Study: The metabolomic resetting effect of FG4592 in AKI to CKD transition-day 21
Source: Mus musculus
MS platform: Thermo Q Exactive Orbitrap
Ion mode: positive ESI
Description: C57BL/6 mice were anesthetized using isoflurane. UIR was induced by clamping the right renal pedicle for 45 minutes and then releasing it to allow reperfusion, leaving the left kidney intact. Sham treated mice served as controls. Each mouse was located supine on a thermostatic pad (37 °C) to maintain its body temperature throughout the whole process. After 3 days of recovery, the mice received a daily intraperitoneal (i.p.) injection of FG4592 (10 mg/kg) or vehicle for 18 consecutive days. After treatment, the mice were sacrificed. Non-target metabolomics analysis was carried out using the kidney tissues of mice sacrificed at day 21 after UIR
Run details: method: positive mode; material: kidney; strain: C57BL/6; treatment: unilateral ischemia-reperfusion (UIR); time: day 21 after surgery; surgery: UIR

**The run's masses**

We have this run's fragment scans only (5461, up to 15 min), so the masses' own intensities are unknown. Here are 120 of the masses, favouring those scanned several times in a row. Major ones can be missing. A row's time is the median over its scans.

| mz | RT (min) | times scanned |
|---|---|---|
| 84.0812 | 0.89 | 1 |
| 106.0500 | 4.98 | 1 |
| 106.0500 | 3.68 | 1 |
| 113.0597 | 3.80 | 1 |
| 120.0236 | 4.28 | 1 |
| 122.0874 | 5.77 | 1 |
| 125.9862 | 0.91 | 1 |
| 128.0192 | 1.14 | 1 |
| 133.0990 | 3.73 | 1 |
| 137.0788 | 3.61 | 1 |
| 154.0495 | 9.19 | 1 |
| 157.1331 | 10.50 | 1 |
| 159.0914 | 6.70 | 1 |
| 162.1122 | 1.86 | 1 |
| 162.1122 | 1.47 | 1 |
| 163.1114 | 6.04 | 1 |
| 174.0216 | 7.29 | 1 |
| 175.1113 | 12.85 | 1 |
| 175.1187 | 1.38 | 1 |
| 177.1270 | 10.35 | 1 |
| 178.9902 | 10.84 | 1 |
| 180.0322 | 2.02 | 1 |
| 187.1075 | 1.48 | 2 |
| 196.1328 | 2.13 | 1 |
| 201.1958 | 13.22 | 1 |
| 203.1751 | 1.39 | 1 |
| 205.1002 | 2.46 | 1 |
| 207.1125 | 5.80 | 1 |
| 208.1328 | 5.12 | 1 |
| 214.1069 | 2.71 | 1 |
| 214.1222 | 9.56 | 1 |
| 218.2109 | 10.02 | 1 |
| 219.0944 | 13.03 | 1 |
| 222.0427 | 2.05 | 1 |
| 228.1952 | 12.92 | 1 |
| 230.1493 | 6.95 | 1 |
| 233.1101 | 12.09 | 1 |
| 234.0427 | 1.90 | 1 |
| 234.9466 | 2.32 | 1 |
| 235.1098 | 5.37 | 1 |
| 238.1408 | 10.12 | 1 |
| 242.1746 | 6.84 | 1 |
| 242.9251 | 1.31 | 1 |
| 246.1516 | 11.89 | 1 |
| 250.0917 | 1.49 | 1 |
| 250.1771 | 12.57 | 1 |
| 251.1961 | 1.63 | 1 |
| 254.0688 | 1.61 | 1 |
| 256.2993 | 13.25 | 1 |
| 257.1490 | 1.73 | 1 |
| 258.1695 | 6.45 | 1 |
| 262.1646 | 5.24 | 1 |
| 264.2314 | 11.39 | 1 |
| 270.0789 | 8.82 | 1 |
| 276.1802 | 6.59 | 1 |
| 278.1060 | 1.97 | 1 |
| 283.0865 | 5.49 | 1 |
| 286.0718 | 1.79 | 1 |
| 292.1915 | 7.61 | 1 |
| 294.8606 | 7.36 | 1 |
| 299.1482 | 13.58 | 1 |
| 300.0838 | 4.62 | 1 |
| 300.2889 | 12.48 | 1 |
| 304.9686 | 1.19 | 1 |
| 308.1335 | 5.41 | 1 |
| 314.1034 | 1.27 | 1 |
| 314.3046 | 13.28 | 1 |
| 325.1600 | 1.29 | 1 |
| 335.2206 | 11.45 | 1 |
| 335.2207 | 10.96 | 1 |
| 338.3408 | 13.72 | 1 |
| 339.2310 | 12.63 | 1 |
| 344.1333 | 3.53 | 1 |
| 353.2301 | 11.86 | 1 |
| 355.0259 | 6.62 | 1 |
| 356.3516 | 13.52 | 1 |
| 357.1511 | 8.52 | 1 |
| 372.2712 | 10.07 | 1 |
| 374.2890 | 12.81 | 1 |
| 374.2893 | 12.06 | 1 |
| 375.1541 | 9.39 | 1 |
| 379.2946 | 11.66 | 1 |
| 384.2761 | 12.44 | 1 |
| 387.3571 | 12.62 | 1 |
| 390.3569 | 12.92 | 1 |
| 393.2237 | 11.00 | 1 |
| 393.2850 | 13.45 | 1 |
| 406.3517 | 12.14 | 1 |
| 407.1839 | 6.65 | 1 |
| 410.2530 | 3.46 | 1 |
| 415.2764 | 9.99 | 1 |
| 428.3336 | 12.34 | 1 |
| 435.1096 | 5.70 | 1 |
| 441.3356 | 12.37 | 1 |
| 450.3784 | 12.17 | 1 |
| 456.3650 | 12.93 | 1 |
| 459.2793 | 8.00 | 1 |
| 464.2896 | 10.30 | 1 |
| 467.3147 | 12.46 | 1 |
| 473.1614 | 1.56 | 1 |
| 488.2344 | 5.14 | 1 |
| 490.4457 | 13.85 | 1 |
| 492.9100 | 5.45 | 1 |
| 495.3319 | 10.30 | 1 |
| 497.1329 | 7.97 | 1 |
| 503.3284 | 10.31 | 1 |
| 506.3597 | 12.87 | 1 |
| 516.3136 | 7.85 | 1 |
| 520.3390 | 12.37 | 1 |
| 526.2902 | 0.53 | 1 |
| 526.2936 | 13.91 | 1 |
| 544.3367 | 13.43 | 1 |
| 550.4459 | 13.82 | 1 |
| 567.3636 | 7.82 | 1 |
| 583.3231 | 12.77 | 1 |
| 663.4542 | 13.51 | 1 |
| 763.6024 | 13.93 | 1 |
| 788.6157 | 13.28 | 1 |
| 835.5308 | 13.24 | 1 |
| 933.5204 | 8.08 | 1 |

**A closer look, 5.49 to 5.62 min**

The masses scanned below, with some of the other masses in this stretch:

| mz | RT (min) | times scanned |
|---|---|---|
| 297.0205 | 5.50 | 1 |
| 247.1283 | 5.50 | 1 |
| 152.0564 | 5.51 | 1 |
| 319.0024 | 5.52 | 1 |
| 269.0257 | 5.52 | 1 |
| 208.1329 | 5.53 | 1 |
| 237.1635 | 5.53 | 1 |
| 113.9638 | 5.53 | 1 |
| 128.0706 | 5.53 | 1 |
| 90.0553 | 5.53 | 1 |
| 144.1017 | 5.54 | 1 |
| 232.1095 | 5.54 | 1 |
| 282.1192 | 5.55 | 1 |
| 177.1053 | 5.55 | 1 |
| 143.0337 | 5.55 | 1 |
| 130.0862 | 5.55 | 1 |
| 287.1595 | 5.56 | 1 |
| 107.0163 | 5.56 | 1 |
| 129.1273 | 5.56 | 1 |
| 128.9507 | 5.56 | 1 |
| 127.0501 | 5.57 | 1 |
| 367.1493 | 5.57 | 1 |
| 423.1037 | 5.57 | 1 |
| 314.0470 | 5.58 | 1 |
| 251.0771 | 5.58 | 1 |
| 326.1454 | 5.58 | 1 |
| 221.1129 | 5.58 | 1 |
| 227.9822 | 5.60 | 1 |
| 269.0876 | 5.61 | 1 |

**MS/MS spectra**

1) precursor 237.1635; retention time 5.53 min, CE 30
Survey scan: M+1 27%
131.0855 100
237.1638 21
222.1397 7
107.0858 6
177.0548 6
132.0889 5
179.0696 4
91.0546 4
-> Best ion formula, uncertain: C18H21+. This spectrum alone may not be enough to confirm it.
Assigned peaks:
  91.0546 C7H7+
  107.0858 C8H11+
  131.0855 C10H11+
  237.1638 C18H21+ precursor
Ranked candidates:
  1,1-bis(3,5-dimethylphenyl)ethanol, Cc1cc(C)cc(C(C)(O)c2cc(C)cc(C)c2)c1 as [M+H-H2O]+ (0.06)
  4-[1-(3,4-dimethylphenyl)ethenyl]-1,2-dimethylbenzene, C=C(c1ccc(C)c(C)c1)c1ccc(C)c(C)c1 as [M+H]+ (0.04)
  1-[1-(3,5-dimethylphenyl)ethenyl]-3,5-dimethylbenzene, C=C(c1cc(C)cc(C)c1)c1cc(C)cc(C)c1 as [M+H]+ (0.03)
  none of these (0.87)

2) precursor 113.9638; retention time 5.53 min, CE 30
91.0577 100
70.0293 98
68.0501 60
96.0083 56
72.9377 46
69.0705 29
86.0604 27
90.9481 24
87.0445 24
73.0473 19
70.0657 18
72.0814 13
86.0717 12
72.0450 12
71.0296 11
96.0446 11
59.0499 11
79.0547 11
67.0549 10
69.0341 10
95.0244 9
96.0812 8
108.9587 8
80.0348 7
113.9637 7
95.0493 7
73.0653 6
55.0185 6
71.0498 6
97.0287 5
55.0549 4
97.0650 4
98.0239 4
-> Unassigned. The spectrum may be mixed.

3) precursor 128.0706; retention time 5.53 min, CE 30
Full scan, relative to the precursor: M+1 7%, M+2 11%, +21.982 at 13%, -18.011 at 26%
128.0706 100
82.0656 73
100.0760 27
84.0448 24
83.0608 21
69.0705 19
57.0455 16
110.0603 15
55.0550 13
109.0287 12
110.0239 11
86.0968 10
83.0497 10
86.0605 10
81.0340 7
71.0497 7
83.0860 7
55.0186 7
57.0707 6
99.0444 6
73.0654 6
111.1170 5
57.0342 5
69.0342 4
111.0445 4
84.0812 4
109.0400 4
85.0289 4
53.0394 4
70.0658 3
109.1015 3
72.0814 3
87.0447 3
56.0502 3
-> Ion C6H10NO2+, likely [M+H]+ of C6H9NO2; structure open.
Assigned peaks:
  53.0394 C4H5+
  55.0186 C3H3O+
  55.0550 C4H7+
  56.0502 C3H6N+
  57.0342 C3H5O+
  57.0707 C4H9+
  69.0342 C4H5O+
  69.0705 C5H9+
  70.0658 C4H8N+
  71.0497 C4H7O+
  72.0814 C4H10N+
  73.0654 C4H9O+
  81.0340 C5H5O+
  82.0656 C5H8N+
  83.0497 C5H7O+
  84.0448 C4H6NO+
  84.0812 C5H10N+
  85.0289 C4H5O2+
  86.0605 C4H8NO+
  87.0447 C4H7O2+
  99.0444 C5H7O2+
  100.0760 C5H10NO+
  110.0603 C6H8NO+
  111.0445 C6H7O2+
  128.0706 C6H10NO2+ precursor
Ranked candidates for C6H11NO3 [M+H-H2O]+:
  Allysine, NC(CCCC=O)C(=O)O (0.14)
  none of these (0.86)

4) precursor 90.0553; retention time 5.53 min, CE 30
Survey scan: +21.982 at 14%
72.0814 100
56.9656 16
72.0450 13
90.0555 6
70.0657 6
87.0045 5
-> Mass differences fit H2O to 72.0450. By mass alone: 72.0450 C3H6NO+.

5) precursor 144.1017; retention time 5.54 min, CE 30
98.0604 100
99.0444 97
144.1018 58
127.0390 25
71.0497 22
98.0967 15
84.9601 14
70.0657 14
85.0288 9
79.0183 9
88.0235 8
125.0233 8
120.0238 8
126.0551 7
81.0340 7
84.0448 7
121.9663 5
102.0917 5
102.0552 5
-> The ion is C7H14NO2+.
Assigned peaks:
  70.0657 C4H8N+
  71.0497 C4H7O+
  79.0183 C5H3O+
  81.0340 C5H5O+
  84.0448 C4H6NO+
  85.0288 C4H5O2+
  98.0604 C5H8NO+
  98.0967 C6H12N+
  99.0444 C5H7O2+
  102.0552 C4H8NO2+
  102.0917 C5H12NO+
  144.1018 C7H14NO2+ precursor

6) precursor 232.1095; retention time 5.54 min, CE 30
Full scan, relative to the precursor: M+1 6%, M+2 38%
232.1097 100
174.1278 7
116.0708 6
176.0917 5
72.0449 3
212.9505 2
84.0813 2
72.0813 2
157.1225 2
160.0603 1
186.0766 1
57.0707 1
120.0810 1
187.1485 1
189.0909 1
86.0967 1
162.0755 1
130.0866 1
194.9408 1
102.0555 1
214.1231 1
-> By mass alone: 157.1225 C9H17O2+, 130.0866 C6H12NO2+, 120.0810 C8H10N+, 116.0708 C5H10NO2+, 102.0555 C4H8NO2+, 86.0967 C5H12N+, 84.0813 C5H10N+, 72.0813 C4H10N+, 72.0449 C3H6NO+. Commonly read as 84.0813 (lysine or pipecolate immonium), though other structures fit.

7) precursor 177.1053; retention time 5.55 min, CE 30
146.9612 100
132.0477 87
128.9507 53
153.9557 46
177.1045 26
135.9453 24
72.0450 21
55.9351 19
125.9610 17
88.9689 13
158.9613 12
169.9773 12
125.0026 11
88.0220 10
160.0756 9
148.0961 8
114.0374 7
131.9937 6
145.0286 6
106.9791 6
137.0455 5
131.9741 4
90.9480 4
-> Mass differences fit C2H7N to 132.0477. By mass alone: 72.0450 C3H6NO+. The spectrum may be mixed.

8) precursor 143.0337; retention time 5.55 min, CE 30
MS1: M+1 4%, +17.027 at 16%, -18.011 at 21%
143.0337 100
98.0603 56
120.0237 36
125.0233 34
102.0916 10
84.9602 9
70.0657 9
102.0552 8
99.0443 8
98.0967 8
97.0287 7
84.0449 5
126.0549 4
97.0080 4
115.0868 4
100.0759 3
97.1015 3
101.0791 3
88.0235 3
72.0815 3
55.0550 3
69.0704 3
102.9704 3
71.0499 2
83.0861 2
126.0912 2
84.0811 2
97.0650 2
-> Mass differences fit H2O to 125.0233, CO2 to 99.0443, CH2O2 to 97.0287. By mass alone: 125.0233 C6H5O3+, 99.0443 C5H7O2+, 97.0287 C5H5O2+.

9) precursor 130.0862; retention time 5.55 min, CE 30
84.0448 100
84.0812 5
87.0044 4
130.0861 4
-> The ion is C6H12NO2+.
Assigned peaks:
  84.0448 C4H6NO+
  84.0812 C5H10N+
  130.0861 C6H12NO2+ precursor

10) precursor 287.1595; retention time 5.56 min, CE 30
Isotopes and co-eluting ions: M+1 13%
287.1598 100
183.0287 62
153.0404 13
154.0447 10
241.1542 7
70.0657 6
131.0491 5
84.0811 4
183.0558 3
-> Best ion formula, uncertain: C13H23N2O5+. Another ion of the same compound would help confirm this.

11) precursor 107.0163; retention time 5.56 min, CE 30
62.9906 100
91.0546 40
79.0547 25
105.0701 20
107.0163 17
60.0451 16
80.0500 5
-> Unknown. The spectrum may be mixed.

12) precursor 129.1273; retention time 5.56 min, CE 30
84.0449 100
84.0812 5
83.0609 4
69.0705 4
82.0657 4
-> Best ion formula, uncertain: C8H17O+. Another ion of the same compound would help confirm this. Some main peaks are unassigned, so the spectrum may be mixed. The spectrum may be mixed.

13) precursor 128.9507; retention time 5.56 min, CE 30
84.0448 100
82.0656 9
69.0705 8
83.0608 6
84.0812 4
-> Unknown. The spectrum may be mixed.

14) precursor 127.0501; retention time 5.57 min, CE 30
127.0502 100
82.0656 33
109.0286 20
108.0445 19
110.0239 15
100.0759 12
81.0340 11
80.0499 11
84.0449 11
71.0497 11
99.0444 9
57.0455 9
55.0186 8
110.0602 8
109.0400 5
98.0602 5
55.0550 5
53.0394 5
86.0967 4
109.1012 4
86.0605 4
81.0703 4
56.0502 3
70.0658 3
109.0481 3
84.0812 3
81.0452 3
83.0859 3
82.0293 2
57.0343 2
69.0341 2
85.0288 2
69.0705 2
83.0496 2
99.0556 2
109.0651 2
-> Ion C5H7N2O2+, likely [M+H]+ of C5H6N2O2; structure open. The spectrum may be mixed.

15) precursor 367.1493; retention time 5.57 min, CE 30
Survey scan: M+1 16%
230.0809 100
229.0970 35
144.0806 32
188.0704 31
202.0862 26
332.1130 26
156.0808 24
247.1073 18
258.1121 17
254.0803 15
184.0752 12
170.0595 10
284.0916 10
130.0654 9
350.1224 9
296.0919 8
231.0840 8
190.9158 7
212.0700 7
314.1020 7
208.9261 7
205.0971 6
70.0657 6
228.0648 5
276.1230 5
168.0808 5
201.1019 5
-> [M+H]+ of C17H22N2O7; probably 1-beta-D-Glucopyranosyl-L-tryptophan, NC(Cc1cn(C2OC(CO)C(O)C(O)C2O)c2ccccc12)C(=O)O or a near isomer.
Assigned peaks:
  70.0657 C4H8N+
  130.0654 C9H8N+
  144.0806 C10H10N+
  156.0808 C11H10N+
  168.0808 C12H10N+
  170.0595 C11H8NO+
  184.0752 C12H10NO+
  188.0704 C11H10NO2+
  201.1019 C12H13N2O+
  202.0862 C12H12NO2+
  205.0971 C11H13N2O2+
  229.0970 C13H13N2O2+
  230.0809 C13H12NO3+
  247.1073 C13H15N2O3+
  258.1121 C15H16NO3+
  276.1230 C15H18NO4+
  284.0916 C16H14NO4+
  296.0919 C17H14NO4+
  314.1020 C17H16NO5+
  332.1130 C17H18NO6+

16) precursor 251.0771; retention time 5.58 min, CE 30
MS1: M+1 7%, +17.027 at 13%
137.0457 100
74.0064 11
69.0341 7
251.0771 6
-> Ion C10H11N4O4+, likely [M+H]+ of C10H10N4O4; structure open.
Assigned peaks:
  69.0341 C4H5O+
  137.0457 C5H5N4O+
  251.0771 C10H11N4O4+ precursor
Ranked candidates:
  O=C(O)C1CCC(n2cnc3c(=O)[nH]cnc32)O1 as [M+H]+ (in silico) (0.06)
  Inosine, O=c1nc[nH]c2c1ncn2C1OC(CO)C(O)C1O as [M+H-H2O]+ (0.05)
  none of these (0.89)

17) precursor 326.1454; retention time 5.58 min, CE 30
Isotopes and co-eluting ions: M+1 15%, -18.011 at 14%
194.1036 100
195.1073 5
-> Best ion formula, uncertain: C13H20N5O5+. Likely class: Purine nucleosides.
Assigned peaks:
  194.1036 C8H12N5O+

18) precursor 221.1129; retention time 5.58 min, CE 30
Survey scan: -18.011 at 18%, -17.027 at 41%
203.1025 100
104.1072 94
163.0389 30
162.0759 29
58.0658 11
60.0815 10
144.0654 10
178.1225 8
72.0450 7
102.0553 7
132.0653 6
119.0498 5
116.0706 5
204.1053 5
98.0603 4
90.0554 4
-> Ion C8H17N2O5+, likely [M+H]+ of C8H16N2O5; structure open.
Assigned peaks:
  58.0658 C3H8N+
  60.0815 C3H10N+
  72.0450 C3H6NO+
  90.0554 C3H8NO2+
  98.0603 C5H8NO+
  102.0553 C4H8NO2+
  104.1072 C5H14NO+
  116.0706 C5H10NO2+
  132.0653 C5H10NO3+
  144.0654 C6H10NO3+
  162.0759 C6H12NO4+
  203.1025 C8H15N2O4+
Ranked candidates for C8H16N2O5 [M+H]+:
  5-amino-2-(2,3-dihydroxypropylamino)-5-oxopentanoic acid, NC(=O)CCC(NCC(O)CO)C(=O)O (0.08)
  CC(NC(CCC(N)=O)C(=O)O)C(O)O (0.06)
  none of these (0.86)

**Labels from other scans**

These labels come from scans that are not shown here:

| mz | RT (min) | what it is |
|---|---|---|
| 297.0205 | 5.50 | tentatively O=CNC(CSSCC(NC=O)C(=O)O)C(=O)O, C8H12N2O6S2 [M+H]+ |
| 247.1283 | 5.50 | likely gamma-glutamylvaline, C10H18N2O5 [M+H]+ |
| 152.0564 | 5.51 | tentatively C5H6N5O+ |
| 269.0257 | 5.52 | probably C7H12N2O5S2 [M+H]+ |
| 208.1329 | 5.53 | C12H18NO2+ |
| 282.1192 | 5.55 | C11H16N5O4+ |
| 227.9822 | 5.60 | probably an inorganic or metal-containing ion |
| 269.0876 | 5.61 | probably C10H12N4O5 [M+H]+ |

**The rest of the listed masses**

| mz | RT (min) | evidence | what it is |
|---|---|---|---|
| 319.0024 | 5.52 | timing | probably [M+Na]+ of the molecule that gives 297.0205 (tentatively O=CNC(CSSCC(NC=O)C(=O)O)C(=O)O) |
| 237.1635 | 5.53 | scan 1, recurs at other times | tentatively C18H21+ (perhaps background, or a peak's tail) |
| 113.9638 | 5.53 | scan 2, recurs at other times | unknown (perhaps background, or a peak's tail) |
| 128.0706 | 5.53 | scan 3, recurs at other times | probably C6H9NO2 [M+H]+ (perhaps background, or a peak's tail) |
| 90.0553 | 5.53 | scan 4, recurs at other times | unknown (perhaps background, or a peak's tail) |
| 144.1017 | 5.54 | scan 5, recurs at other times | C7H14NO2+ (perhaps background, or a peak's tail) |
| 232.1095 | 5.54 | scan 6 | unknown |
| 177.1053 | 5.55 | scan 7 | unknown |
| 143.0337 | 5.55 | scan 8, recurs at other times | unknown (perhaps background, or a peak's tail) |
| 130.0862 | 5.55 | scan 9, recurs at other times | C6H12NO2+ (perhaps background, or a peak's tail) |
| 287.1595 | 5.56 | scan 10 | tentatively C13H23N2O5+ |
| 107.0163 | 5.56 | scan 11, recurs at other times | unknown (perhaps background, or a peak's tail) |
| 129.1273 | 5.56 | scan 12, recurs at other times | tentatively C8H17O+ (the spectrum may be mixed) (perhaps background, or a peak's tail) |
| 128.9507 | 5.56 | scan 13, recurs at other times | unknown (perhaps background, or a peak's tail) |
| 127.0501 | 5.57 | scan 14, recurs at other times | probably C5H6N2O2 [M+H]+ (the spectrum may be mixed) (perhaps background, or a peak's tail) |
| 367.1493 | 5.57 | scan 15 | likely 1-beta-D-Glucopyranosyl-L-tryptophan or an isomer, C17H22N2O7 [M+H]+ |
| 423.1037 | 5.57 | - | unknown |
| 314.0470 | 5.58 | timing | probably [M+NH4]+ of the molecule that gives 297.0205 (tentatively O=CNC(CSSCC(NC=O)C(=O)O)C(=O)O) |
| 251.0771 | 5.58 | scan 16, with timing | probably [M+H-H2O]+ of the molecule that gives 269.0876 (C10H12N4O5) |
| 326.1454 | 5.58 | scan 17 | tentatively C13H20N5O5+ |
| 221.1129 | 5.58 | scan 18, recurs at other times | probably C8H16N2O5 [M+H]+ (perhaps background, or a peak's tail) |

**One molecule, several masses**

- At 5.50 min, 3 masses probably come from one molecule, tentatively O=CNC(CSSCC(NC=O)C(=O)O)C(=O)O (C8H12N2O6S2): 297.0205 [M+H]+, 319.0024 [M+Na]+ and 314.0470 [M+NH4]+.
- At 5.61 min, 2 masses probably come from one molecule, C10H12N4O5: 269.0876 [M+H]+ and 251.0771 [M+H-H2O]+.